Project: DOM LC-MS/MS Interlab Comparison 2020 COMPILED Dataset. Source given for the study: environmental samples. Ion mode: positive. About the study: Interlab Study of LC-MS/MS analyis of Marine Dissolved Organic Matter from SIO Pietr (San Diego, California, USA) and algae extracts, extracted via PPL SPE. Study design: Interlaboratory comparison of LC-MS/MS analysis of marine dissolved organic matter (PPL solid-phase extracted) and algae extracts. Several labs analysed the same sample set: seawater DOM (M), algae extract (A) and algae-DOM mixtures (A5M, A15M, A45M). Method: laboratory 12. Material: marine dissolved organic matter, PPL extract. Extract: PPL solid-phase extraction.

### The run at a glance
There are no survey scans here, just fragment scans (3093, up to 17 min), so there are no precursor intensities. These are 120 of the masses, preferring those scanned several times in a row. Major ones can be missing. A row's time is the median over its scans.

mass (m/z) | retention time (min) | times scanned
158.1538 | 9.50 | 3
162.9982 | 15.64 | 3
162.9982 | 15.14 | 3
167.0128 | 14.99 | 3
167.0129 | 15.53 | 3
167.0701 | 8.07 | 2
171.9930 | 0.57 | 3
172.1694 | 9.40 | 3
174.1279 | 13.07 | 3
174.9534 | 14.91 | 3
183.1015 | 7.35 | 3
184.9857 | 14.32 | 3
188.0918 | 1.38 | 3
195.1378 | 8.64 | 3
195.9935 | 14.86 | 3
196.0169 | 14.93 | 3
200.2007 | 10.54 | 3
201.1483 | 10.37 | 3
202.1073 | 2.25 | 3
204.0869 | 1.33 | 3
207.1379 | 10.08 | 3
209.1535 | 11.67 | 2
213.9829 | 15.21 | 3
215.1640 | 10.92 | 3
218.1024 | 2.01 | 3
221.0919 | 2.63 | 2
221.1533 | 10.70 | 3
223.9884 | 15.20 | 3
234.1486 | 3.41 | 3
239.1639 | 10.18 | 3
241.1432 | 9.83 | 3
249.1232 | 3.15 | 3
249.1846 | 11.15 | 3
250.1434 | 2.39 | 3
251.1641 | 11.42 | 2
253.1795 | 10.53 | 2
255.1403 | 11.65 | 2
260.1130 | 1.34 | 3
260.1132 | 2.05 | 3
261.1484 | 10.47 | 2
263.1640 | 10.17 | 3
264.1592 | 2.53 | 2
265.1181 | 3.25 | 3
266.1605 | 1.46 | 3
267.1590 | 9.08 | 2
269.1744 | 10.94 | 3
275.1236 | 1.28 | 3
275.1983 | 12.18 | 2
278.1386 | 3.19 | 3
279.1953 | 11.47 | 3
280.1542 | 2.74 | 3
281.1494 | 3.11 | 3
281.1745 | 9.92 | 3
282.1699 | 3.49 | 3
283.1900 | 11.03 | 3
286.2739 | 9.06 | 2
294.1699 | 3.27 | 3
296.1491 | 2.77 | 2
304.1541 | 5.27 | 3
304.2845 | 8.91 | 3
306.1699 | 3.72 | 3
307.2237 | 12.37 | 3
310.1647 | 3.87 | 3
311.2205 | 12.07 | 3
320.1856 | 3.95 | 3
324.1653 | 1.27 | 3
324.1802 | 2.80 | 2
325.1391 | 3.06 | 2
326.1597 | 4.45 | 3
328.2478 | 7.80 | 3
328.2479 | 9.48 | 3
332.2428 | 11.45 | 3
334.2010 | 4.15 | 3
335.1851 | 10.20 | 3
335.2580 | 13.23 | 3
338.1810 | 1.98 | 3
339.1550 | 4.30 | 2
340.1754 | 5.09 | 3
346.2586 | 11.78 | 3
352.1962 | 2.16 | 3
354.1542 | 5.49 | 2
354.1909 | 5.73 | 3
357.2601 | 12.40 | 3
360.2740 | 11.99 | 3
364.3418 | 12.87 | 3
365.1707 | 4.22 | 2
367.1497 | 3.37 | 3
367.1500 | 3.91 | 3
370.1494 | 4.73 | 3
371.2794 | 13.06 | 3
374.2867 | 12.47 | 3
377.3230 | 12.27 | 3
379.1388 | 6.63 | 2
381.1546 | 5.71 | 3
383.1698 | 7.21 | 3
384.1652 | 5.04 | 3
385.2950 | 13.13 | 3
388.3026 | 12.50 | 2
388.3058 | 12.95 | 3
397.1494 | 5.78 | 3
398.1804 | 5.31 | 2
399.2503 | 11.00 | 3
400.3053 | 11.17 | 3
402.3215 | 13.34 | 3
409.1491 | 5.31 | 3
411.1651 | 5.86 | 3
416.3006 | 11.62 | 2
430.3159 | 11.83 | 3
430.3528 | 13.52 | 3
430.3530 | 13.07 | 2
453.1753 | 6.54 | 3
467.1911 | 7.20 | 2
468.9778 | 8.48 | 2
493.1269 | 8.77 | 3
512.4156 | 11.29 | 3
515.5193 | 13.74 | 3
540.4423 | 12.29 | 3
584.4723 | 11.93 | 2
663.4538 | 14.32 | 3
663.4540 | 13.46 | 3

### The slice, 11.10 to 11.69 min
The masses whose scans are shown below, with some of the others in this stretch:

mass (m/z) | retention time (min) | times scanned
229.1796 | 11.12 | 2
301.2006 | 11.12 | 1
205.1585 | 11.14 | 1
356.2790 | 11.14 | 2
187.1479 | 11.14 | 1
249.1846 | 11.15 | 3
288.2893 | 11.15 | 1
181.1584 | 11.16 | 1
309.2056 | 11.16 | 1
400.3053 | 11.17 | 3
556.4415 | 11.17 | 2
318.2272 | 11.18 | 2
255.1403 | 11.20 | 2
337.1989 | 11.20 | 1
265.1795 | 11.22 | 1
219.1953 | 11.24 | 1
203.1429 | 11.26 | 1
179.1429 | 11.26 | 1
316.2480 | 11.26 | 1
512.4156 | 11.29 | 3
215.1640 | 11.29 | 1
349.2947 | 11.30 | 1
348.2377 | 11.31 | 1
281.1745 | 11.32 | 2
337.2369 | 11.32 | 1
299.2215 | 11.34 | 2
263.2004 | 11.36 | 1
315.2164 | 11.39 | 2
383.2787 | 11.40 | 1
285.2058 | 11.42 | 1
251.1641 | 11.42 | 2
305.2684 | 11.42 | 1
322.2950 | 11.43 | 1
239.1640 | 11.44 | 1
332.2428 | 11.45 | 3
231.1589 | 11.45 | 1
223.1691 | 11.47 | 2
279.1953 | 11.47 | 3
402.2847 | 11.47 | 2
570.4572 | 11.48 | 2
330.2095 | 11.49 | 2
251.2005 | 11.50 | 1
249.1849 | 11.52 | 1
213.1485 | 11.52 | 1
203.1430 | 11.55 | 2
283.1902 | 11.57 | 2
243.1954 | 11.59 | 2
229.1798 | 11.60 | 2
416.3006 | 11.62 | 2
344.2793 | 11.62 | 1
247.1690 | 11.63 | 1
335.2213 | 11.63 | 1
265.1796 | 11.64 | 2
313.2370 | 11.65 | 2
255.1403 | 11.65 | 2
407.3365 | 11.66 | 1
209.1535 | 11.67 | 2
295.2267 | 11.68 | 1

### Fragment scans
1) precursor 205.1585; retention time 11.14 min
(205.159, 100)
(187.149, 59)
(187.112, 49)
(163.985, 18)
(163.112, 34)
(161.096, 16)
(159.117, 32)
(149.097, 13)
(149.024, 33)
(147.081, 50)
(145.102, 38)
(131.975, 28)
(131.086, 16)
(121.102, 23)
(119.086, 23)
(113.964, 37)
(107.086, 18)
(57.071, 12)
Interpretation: Composition C14H21O+; not identified further.
Peaks: 57.071 C4H9+; 107.086 C8H11+ (loss of C6H10O); 119.086 C9H11+ (loss of C5H10O); 131.086 C10H11+ (loss of C4H10O); 147.081 C10H11O+ (loss of C4H10); 149.097 C10H13O+ (loss of C4H8); 159.117 C12H15+ (loss of C2H6O); 161.096 C11H13O+ (loss of C3H8); 163.112 C11H15O+ (loss of C3H6); 187.149 C14H19+ (loss of H2O); 205.159 C14H21O+ precursor

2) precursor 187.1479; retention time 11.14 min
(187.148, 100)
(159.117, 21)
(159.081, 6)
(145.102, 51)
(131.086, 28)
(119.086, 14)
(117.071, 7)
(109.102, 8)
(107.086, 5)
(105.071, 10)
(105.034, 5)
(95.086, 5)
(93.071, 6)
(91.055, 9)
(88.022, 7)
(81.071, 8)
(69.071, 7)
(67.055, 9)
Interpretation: Composition C14H19+; not identified further.
Peaks: 67.055 C5H7+; 69.071 C5H9+; 81.071 C6H9+; 91.055 C7H7+ (loss of C7H12); 93.071 C7H9+ (loss of C7H10); 95.086 C7H11+ (loss of C7H8); 105.071 C8H9+ (loss of C6H10); 107.086 C8H11+ (loss of C6H8); 109.102 C8H13+ (loss of C6H6); 117.071 C9H9+ (loss of C5H10); 119.086 C9H11+ (loss of C5H8); 131.086 C10H11+ (loss of C4H8); 159.117 C12H15+ (loss of C2H4); 187.148 C14H19+ precursor

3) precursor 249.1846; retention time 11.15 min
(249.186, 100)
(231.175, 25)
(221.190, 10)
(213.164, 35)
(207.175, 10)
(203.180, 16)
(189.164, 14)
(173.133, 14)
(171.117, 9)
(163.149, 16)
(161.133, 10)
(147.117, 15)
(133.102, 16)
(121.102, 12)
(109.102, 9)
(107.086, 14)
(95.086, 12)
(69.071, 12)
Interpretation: Composition C16H25O2+; not identified further.
Peaks: 69.071 C5H9+; 95.086 C7H11+; 107.086 C8H11+; 109.102 C8H13+; 147.117 C11H15+; 161.133 C12H17+ (loss of C4H8O2); 163.149 C12H19+ (loss of C4H6O2); 171.117 C13H15+; 173.133 C13H17+ (loss of C3H8O2); 189.164 C14H21+ (loss of C2H4O2); 203.180 C15H23+ (loss of CH2O2); 207.175 C14H23O+ (loss of C2H2O); 213.164 C16H21+ (loss of 2 H2O); 221.190 C15H25O+ (loss of CO); 231.175 C16H23O+ (loss of H2O); 249.186 C16H25O2+ precursor

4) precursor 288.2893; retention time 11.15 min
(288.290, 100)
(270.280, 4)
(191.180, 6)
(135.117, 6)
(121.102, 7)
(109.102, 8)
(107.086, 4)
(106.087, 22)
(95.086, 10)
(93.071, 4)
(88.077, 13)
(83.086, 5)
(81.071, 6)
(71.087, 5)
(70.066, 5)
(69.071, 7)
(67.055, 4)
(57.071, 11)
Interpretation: Composition C17H38NO2+; not identified further.
Peaks: 57.071 C4H9+; 67.055 C5H7+; 69.071 C5H9+; 71.087 C5H11+; 81.071 C6H9+; 83.086 C6H11+; 93.071 C7H9+; 95.086 C7H11+; 107.086 C8H11+; 109.102 C8H13+; 135.117 C10H15+; 270.280 C17H36NO+ (loss of H2O); 288.290 C17H38NO2+ precursor

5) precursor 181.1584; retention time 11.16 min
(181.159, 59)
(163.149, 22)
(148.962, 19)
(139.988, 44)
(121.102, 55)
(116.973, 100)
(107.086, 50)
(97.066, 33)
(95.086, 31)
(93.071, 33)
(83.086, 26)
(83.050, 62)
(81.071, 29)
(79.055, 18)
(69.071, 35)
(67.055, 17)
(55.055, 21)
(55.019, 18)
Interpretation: Composition C12H21O+; not identified further.
Peaks: 55.019 C3H3O+; 55.055 C4H7+; 67.055 C5H7+; 69.071 C5H9+; 79.055 C6H7+; 81.071 C6H9+; 83.050 C5H7O+ (loss of C7H14); 83.086 C6H11+ (loss of C6H10O); 93.071 C7H9+ (loss of C5H12O); 95.086 C7H11+ (loss of C5H10O); 97.066 C6H9O+ (loss of C6H12); 107.086 C8H11+ (loss of C4H10O); 163.149 C12H19+ (loss of H2O); 181.159 C12H21O+ precursor

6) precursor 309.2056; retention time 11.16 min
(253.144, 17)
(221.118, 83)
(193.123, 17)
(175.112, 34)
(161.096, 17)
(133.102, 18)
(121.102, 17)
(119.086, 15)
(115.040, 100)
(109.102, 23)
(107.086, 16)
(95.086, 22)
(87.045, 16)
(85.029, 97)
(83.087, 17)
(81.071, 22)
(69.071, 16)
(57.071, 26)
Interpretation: Composition C18H29O4+; not identified further.
Peaks: 57.071 C4H9+; 69.071 C5H9+; 81.071 C6H9+; 83.087 C6H11+; 85.029 C4H5O2+; 87.045 C4H7O2+; 95.086 C7H11+; 107.086 C8H11+; 109.102 C8H13+; 115.040 C5H7O3+; 119.086 C9H11+; 161.096 C11H13O+; 175.112 C12H15O+; 193.123 C12H17O2+; 221.118 C13H17O3+ (loss of C5H12O); 253.144 C14H21O4+ (loss of C4H8)

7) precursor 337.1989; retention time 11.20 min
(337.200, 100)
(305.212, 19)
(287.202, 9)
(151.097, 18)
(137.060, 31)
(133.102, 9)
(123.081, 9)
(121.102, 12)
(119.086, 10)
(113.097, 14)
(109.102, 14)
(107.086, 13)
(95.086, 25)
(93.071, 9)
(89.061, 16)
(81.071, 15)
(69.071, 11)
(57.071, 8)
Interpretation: Likely formula C17H30O5 ([M+Na]+, ion C17H30NaO5+). Another ion of the same compound would help confirm this.
Peaks: 57.071 C4H9+; 69.071 C5H9+; 81.071 C6H9+; 93.071 C7H9+; 95.086 C7H11+; 107.086 C8H11+; 109.102 C8H13+; 113.097 C7H13O+; 119.086 C9H11+; 137.060 C8H9O2+; 151.097 C6H15O4+; 337.200 C17H30NaO5+ precursor

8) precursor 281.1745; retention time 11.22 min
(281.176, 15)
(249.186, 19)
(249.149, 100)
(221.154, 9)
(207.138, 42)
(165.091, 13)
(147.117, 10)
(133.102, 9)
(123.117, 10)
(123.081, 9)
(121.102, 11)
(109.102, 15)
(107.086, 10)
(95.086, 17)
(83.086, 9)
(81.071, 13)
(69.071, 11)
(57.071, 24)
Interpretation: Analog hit: Methyl jasmonate | CCC=CCC1C(=O)CCC1CC(=O)OC | [M+H]+ | delta +56.0262 | +C3H4O. Ion C16H25O4+, neutral C16H24O4. Treat the relationship as a lead only.
Peaks: 57.071 C4H9+; 69.071 C5H9+; 81.071 C6H9+; 83.086 C6H11+; 95.086 C7H11+; 107.086 C8H11+; 109.102 C8H13+; 123.117 C9H15+; 147.117 C11H15+; 165.091 C10H13O2+; 207.138 C13H19O2+ (loss of C3H6O2); 221.154 C14H21O2+ (loss of C2H4O2); 249.149 C15H21O3+ (loss of CH4O); 281.176 C16H25O4+ precursor

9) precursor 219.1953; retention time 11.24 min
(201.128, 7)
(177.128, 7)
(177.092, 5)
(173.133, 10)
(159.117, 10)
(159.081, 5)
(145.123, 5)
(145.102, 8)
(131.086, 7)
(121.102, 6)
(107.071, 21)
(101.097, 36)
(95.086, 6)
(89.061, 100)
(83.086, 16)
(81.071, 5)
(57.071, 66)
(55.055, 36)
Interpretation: Likely formula C12H26O3 ([M+H]+, ion C12H27O3+).
Chance of each structure for C12H26O3 [M+H]+: 1-[2-(2-butoxyethoxy)ethoxy]butane, CCCCOCCOCCOCCCC (48%); something else (52%)
Peaks: 55.055 C4H7+; 57.071 C4H9+; 81.071 C6H9+; 83.086 C6H11+; 95.086 C7H11+; 101.097 C6H13O+; 107.071 C4H11O3+; 145.123 C8H17O2+ (loss of C4H10O)

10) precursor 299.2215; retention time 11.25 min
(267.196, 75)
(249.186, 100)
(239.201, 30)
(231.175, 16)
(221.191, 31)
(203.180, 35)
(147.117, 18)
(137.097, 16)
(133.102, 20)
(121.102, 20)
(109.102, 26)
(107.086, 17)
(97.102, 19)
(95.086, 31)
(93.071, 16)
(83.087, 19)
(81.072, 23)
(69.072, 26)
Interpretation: Likely formula C17H30O4 ([M+H]+, ion C17H31O4+).
Peaks: 93.071 C7H9+; 95.086 C7H11+; 97.102 C7H13+; 107.086 C8H11+; 109.102 C8H13+; 137.097 C9H13O+; 147.117 C11H15+; 203.180 C15H23+; 221.191 C15H25O+ (loss of C2H6O3); 231.175 C16H23O+; 239.201 C15H27O2+ (loss of C2H4O2); 249.186 C16H25O2+; 267.196 C16H27O3+ (loss of CH4O)

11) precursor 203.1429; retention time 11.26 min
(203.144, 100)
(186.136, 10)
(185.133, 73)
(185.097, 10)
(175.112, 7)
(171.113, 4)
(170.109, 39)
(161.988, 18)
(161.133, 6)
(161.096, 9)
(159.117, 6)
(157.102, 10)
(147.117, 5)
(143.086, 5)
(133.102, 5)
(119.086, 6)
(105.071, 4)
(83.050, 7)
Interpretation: Composition C14H19O+; not identified further.
Peaks: 83.050 C5H7O+; 105.071 C8H9+ (loss of C6H10O); 119.086 C9H11+ (loss of C5H8O); 143.086 C11H11+ (loss of C3H8O); 147.117 C11H15+ (loss of C3H4O); 157.102 C12H13+ (loss of C2H6O); 159.117 C12H15+ (loss of C2H4O); 161.096 C11H13O+ (loss of C3H6); 161.133 C12H17+ (loss of C2H2O); 170.109 C13H14+•; 175.112 C12H15O+ (loss of C2H4); 185.133 C14H17+ (loss of H2O); 203.144 C14H19O+ precursor

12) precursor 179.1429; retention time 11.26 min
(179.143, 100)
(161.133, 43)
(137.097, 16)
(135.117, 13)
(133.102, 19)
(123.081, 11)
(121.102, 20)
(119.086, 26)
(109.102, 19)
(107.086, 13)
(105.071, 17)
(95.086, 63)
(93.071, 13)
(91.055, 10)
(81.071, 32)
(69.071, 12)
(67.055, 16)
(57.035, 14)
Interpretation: Formula only (level 4): ion C12H19O+; adduct uncertain.
Peaks: 57.035 C3H5O+; 67.055 C5H7+; 69.071 C5H9+; 81.071 C6H9+ (loss of C6H10O); 91.055 C7H7+ (loss of C5H12O); 93.071 C7H9+ (loss of C5H10O); 95.086 C7H11+ (loss of C5H8O); 105.071 C8H9+ (loss of C4H10O); 107.086 C8H11+ (loss of C4H8O); 109.102 C8H13+ (loss of C4H6O); 119.086 C9H11+ (loss of C3H8O); 135.117 C10H15+ (loss of C2H4O); 137.097 C9H13O+ (loss of C3H6); 161.133 C12H17+ (loss of H2O); 179.143 C12H19O+ precursor

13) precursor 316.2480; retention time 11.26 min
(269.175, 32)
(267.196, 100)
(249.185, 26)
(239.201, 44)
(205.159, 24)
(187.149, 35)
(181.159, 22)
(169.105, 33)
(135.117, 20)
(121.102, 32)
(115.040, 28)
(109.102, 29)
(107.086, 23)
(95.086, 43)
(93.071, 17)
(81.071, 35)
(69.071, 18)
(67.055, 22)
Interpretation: Elutes with scan 10, and the two masses fit one molecule, C17H30O4, as [M+H]+ there and [M+NH4]+ here. That would make the ion C17H34NO4+.
Peaks: 67.055 C5H7+; 69.071 C5H9+; 81.071 C6H9+; 93.071 C7H9+; 95.086 C7H11+; 107.086 C8H11+; 109.102 C8H13+; 115.040 C5H7O3+; 135.117 C10H15+; 181.159 C12H21O+; 187.149 C14H19+; 205.159 C14H21O+; 239.201 C15H27O2+ (loss of C2H7NO2); 249.185 C16H25O2+; 267.196 C16H27O3+

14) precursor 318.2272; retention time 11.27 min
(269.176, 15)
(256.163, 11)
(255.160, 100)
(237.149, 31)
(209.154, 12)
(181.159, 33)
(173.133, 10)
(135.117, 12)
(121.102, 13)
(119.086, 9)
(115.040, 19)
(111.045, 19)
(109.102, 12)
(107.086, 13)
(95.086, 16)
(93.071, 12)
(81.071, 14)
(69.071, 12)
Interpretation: Likely formula C16H28O5 ([M+NH4]+, ion C16H32NO5+).
Peaks: 69.071 C5H9+; 81.071 C6H9+; 93.071 C7H9+; 95.086 C7H11+; 107.086 C8H11+; 109.102 C8H13+; 111.045 C6H7O2+; 115.040 C5H7O3+; 119.086 C9H11+; 135.117 C10H15+; 173.133 C13H17+; 181.159 C12H21O+; 209.154 C13H21O2+; 237.149 C14H21O3+; 255.160 C14H23O4+; 269.176 C15H25O4+

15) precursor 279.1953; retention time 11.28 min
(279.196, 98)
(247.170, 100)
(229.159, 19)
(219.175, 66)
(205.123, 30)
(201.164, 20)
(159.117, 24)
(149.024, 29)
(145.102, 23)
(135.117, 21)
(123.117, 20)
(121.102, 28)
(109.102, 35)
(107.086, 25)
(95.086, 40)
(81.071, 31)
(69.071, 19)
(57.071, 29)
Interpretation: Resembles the [M+H]+ spectrum of Methyl jasmonate (CCC=CCC1C(=O)CCC1CC(=O)OC, m/z 225.1485); the precursor differs by +C4H6. So [M+H]+ of C17H26O3. The scaffold is a hypothesis.
Peaks: 57.071 C4H9+; 69.071 C5H9+; 81.071 C6H9+; 95.086 C7H11+; 107.086 C8H11+; 109.102 C8H13+; 123.117 C9H15+; 135.117 C10H15+; 159.117 C12H15+; 201.164 C15H21+ (loss of C2H6O3); 205.123 C13H17O2+ (loss of C4H10O); 219.175 C15H23O+ (loss of C2H4O2); 229.159 C16H21O+; 247.170 C16H23O2+ (loss of CH4O); 279.196 C17H27O3+ precursor

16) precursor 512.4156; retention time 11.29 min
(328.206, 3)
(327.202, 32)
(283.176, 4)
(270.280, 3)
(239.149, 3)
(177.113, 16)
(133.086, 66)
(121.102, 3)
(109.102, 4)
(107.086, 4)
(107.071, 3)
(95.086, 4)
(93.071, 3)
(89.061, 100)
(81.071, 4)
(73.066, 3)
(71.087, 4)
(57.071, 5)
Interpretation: Likely formula C26H54O8 ([M+NH4]+, ion C26H58NO8+). Class: Organooxygen compounds.
Peaks: 57.071 C4H9+; 89.061 C4H9O2+; 109.102 C8H13+; 177.113 C8H17O4+; 327.202 C14H31O8+

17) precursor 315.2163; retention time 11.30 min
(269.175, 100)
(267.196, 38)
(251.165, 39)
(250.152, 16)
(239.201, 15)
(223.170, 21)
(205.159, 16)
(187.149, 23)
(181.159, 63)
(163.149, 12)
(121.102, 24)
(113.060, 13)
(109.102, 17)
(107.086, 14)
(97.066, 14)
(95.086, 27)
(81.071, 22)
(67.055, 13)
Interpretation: Likely formula C17H30O5 ([M+H]+, ion C17H31O5+).
Peaks: 67.055 C5H7+; 81.071 C6H9+; 95.086 C7H11+; 97.066 C6H9O+; 107.086 C8H11+; 109.102 C8H13+; 113.060 C6H9O2+; 163.149 C12H19+; 181.159 C12H21O+; 187.149 C14H19+; 205.159 C14H21O+; 223.170 C14H23O2+ (loss of C3H8O3); 239.201 C15H27O2+ (loss of C2H4O3); 251.165 C15H23O3+; 267.196 C16H27O3+ (loss of CH4O2); 269.175 C15H25O4+ (loss of C2H6O)

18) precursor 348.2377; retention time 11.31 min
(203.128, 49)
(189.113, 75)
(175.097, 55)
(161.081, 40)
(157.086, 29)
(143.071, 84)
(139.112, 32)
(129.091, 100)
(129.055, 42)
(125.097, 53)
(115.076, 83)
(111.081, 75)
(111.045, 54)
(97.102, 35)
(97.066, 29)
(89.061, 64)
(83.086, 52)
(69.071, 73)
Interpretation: Likely formula C17H30O6 ([M+NH4]+, ion C17H34NO6+).
Peaks: 69.071 C5H9+; 83.086 C6H11+; 89.061 C4H9O2+; 97.066 C6H9O+; 97.102 C7H13+; 111.045 C6H7O2+; 111.081 C7H11O+; 115.076 C6H11O2+; 125.097 C8H13O+; 129.055 C6H9O3+; 129.091 C7H13O2+; 139.112 C9H15O+; 143.071 C7H11O3+; 157.086 C8H13O3+; 161.081 C7H13O4+; 175.097 C8H15O4+; 189.113 C9H17O4+; 203.128 C10H19O4+

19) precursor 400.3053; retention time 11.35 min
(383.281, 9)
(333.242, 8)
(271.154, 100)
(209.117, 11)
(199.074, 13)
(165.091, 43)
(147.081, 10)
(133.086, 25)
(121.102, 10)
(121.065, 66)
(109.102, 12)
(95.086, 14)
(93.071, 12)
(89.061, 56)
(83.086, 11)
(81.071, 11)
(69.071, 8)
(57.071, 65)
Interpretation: Likely Triton X-45(n=4), CC(C)(C)CC(C)(C)c1ccc(OCCOCCOCCOCCO)cc1 (C22H38O5, [M+NH4]+).
Chance of each structure for C22H38O5 [M+NH4]+: Triton X-45(n=4), CC(C)(C)CC(C)(C)c1ccc(OCCOCCOCCOCCO)cc1 (76%); something else (24%)
Peaks: 57.071 C4H9+; 69.071 C5H9+; 81.071 C6H9+; 83.086 C6H11+; 93.071 C7H9+; 95.086 C7H11+; 109.102 C8H13+; 121.065 C8H9O+; 147.081 C10H11O+; 165.091 C10H13O2+; 271.154 C14H23O5+; 383.281 C22H39O5+ (loss of NH3)

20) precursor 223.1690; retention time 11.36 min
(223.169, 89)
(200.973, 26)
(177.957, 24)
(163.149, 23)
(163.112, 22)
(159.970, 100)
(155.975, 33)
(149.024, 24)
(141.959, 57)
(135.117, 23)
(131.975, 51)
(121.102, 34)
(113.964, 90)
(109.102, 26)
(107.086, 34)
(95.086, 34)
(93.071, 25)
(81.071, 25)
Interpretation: Best ion formula, uncertain: C14H23O2+. This spectrum alone may not be enough to confirm it.
Peaks: 81.071 C6H9+; 93.071 C7H9+; 95.086 C7H11+; 107.086 C8H11+; 109.102 C8H13+; 135.117 C10H15+ (loss of C4H8O2); 163.112 C11H15O+ (loss of C3H8O); 163.149 C12H19+ (loss of C2H4O2); 223.169 C14H23O2+ precursor

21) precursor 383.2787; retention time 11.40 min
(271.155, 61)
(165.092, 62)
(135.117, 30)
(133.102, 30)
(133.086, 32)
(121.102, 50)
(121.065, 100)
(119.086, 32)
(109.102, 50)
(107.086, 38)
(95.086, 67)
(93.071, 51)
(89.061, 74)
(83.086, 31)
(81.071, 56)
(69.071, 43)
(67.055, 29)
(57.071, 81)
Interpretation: Likely formula C22H38O5 ([M+H]+, ion C22H39O5+).
Chance of each structure for C22H38O5 [M+H]+: misoprostol, CCCCC(C)(O)CC=CC1C(O)CC(=O)C1CCCCCCC(=O)OC (16%); something else (84%)
Peaks: 57.071 C4H9+; 67.055 C5H7+; 69.071 C5H9+; 81.071 C6H9+; 83.086 C6H11+; 93.071 C7H9+; 95.086 C7H11+; 107.086 C8H11+; 109.102 C8H13+; 119.086 C9H11+; 121.065 C8H9O+; 135.117 C10H15+; 165.092 C10H13O2+; 271.155 C14H23O5+

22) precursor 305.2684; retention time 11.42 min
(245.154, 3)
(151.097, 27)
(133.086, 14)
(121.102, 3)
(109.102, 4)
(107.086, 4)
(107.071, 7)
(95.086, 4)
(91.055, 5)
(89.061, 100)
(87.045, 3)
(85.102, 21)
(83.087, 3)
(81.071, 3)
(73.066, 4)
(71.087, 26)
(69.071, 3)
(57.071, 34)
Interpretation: [M+H]+ of C17H36O4; a weak lead is 2-[2-(2-undecoxyethoxy)ethoxy]ethanol, CCCCCCCCCCCOCCOCCOCCO or something close to it.
Peaks: 57.071 C4H9+; 71.087 C5H11+; 85.102 C6H13+; 91.055 C7H7+; 95.086 C7H11+; 107.071 C4H11O3+; 151.097 C6H15O4+

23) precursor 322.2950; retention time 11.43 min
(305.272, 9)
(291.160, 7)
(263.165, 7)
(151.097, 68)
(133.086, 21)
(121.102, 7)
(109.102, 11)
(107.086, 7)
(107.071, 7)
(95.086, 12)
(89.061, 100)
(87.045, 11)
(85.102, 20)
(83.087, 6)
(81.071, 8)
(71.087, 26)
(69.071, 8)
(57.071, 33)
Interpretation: Comes out with scan 22, and together they fit one molecule, C17H36O4, as [M+H]+ there and [M+NH4]+ here. [M+NH4]+ of C17H36O4; a weak lead is 2-[2-(2-undecoxyethoxy)ethoxy]ethanol, CCCCCCCCCCCOCCOCCOCCO or something close to it.
Peaks: 57.071 C4H9+; 69.071 C5H9+; 71.087 C5H11+; 81.071 C6H9+; 83.087 C6H11+; 85.102 C6H13+; 87.045 C4H7O2+; 95.086 C7H11+; 107.071 C4H11O3+; 107.086 C8H11+; 109.102 C8H13+; 151.097 C6H15O4+

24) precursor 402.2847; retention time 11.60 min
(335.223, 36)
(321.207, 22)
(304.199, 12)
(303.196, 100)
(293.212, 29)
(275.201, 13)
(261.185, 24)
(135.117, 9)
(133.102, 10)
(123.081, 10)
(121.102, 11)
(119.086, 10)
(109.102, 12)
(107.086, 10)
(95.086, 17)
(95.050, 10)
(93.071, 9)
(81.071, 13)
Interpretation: Likely formula C21H36O6 ([M+NH4]+, ion C21H40NO6+).
Peaks: 81.071 C6H9+; 93.071 C7H9+; 95.050 C6H7O+; 95.086 C7H11+; 107.086 C8H11+; 109.102 C8H13+; 119.086 C9H11+; 135.117 C10H15+; 275.201 C18H27O2+; 293.212 C18H29O3+; 303.196 C19H27O3+; 321.207 C19H29O4+; 335.223 C20H31O4+

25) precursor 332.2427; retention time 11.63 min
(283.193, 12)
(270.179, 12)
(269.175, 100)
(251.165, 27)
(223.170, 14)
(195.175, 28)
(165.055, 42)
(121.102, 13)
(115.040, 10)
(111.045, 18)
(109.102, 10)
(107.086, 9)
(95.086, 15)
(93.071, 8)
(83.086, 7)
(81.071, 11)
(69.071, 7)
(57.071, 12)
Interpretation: This mass peaks at the same time as that of scan 17, and the two masses fit one molecule, C17H30O5, as [M+H]+ there and [M+NH4]+ here. The ion is then C17H34NO5+.
Peaks: 57.071 C4H9+; 69.071 C5H9+; 81.071 C6H9+; 83.086 C6H11+; 93.071 C7H9+; 95.086 C7H11+; 107.086 C8H11+; 109.102 C8H13+; 111.045 C6H7O2+; 115.040 C5H7O3+; 165.055 C9H9O3+; 195.175 C13H23O+; 223.170 C14H23O2+; 251.165 C15H23O3+; 269.175 C15H25O4+; 283.193 C16H27O4+

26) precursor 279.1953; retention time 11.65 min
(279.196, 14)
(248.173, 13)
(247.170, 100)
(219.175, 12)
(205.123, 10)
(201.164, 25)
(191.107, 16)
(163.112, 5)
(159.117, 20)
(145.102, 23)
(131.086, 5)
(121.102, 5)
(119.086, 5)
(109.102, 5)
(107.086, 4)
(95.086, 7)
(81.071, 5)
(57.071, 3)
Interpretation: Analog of Methyl jasmonate (CCC=CCC1C(=O)CCC1CC(=O)OC); mass difference +54.0470, +C4H6. That gives C17H26O3 ([M+H]+). The scaffold is a hypothesis.
Peaks: 57.071 C4H9+; 81.071 C6H9+; 95.086 C7H11+; 107.086 C8H11+; 109.102 C8H13+; 119.086 C9H11+; 131.086 C10H11+; 159.117 C12H15+; 163.112 C11H15O+; 191.107 C12H15O2+ (loss of C5H12O); 201.164 C15H21+ (loss of C2H6O3); 205.123 C13H17O2+ (loss of C4H10O); 219.175 C15H23O+ (loss of C2H4O2); 247.170 C16H23O2+ (loss of CH4O); 279.196 C17H27O3+ precursor

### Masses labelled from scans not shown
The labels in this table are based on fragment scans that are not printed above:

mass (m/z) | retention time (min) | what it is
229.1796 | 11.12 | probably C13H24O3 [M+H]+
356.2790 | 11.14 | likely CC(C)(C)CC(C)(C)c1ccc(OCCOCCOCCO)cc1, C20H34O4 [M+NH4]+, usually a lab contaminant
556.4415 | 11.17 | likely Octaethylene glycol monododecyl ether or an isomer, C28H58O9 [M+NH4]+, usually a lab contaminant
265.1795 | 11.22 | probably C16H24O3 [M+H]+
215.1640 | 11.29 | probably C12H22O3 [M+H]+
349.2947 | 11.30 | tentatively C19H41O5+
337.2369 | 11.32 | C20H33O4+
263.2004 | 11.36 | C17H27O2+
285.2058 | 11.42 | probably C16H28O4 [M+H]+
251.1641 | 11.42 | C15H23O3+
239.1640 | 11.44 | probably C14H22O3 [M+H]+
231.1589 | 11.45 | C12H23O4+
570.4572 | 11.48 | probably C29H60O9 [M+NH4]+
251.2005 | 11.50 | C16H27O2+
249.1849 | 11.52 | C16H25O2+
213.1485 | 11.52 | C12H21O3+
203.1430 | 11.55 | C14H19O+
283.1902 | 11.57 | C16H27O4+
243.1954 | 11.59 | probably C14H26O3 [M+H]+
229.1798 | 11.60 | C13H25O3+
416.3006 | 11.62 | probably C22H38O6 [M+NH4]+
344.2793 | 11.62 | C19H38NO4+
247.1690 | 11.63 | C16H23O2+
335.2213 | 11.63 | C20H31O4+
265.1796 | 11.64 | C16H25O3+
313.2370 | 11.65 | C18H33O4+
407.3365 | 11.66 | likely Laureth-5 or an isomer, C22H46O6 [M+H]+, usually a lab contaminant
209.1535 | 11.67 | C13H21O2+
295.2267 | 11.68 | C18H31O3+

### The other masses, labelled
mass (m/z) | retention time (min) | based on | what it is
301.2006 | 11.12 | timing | probably [M+H]+ of the molecule that gives 318.2272 (C16H28O5)
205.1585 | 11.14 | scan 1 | C14H21O+
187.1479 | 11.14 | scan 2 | C14H19+
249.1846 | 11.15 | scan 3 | C16H25O2+
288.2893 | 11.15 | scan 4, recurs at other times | C17H38NO2+ (perhaps background, or a peak's tail)
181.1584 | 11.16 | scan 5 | C12H21O+
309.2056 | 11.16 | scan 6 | C18H29O4+
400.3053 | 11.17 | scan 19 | likely Triton X-45(n=4), C22H38O5 [M+NH4]+, usually a lab contaminant
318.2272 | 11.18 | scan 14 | probably C16H28O5 [M+NH4]+
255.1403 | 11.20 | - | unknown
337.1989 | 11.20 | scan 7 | probably C17H30O5 [M+Na]+
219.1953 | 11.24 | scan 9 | probably C12H26O3 [M+H]+
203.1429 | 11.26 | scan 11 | C14H19O+
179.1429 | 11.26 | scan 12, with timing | probably [M+H-2H2O]+ of the molecule that gives 215.1640 (C12H22O3)
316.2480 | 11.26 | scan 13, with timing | probably [M+NH4]+ of the molecule that gives 299.2215 (C17H30O4)
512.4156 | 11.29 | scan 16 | probably C26H54O8 [M+NH4]+
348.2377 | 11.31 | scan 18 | probably C17H30O6 [M+NH4]+
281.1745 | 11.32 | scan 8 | probably C16H24O4 [M+H]+
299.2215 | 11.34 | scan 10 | probably C17H30O4 [M+H]+
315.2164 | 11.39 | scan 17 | probably C17H30O5 [M+H]+
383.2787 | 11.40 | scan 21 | probably C22H38O5 [M+H]+, in a PEG-type series, so probably a contaminant
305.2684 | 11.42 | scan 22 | tentatively 2-[2-(2-undecoxyethoxy)ethoxy]ethanol or an isomer, C17H36O4 [M+H]+, usually a lab contaminant
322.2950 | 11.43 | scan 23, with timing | probably [M+NH4]+ of the molecule that gives 305.2684 (tentatively 2-[2-(2-undecoxyethoxy)ethoxy]ethanol or an isomer), usually a lab contaminant
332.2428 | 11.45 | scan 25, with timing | probably [M+NH4]+ of the molecule that gives 315.2164 (C17H30O5)
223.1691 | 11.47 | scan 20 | tentatively C14H23O2+
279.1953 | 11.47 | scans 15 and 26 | probably C17H26O3 [M+H]+
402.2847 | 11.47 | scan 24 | probably C21H36O6 [M+NH4]+
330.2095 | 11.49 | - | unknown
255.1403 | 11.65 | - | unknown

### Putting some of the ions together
- At 11.18 min, 2 masses probably come from one molecule, C16H28O5: 318.2272 [M+NH4]+ and 301.2006 [M+H]+.
- At 11.29 min, 2 masses probably come from one molecule, C12H22O3: 215.1640 [M+H]+ and 179.1429 [M+H-2H2O]+.
- At 11.34 min, 2 masses probably come from one molecule, C17H30O4: 299.2215 [M+H]+ and 316.2480 [M+NH4]+.
- At 11.39 min, 2 masses probably come from one molecule, C17H30O5: 315.2164 [M+H]+ and 332.2428 [M+NH4]+.
- At 11.42 min, 2 masses probably come from one molecule, tentatively 2-[2-(2-undecoxyethoxy)ethoxy]ethanol or an isomer (C17H36O4), usually a lab contaminant: 305.2684 [M+H]+ and 322.2950 [M+NH4]+.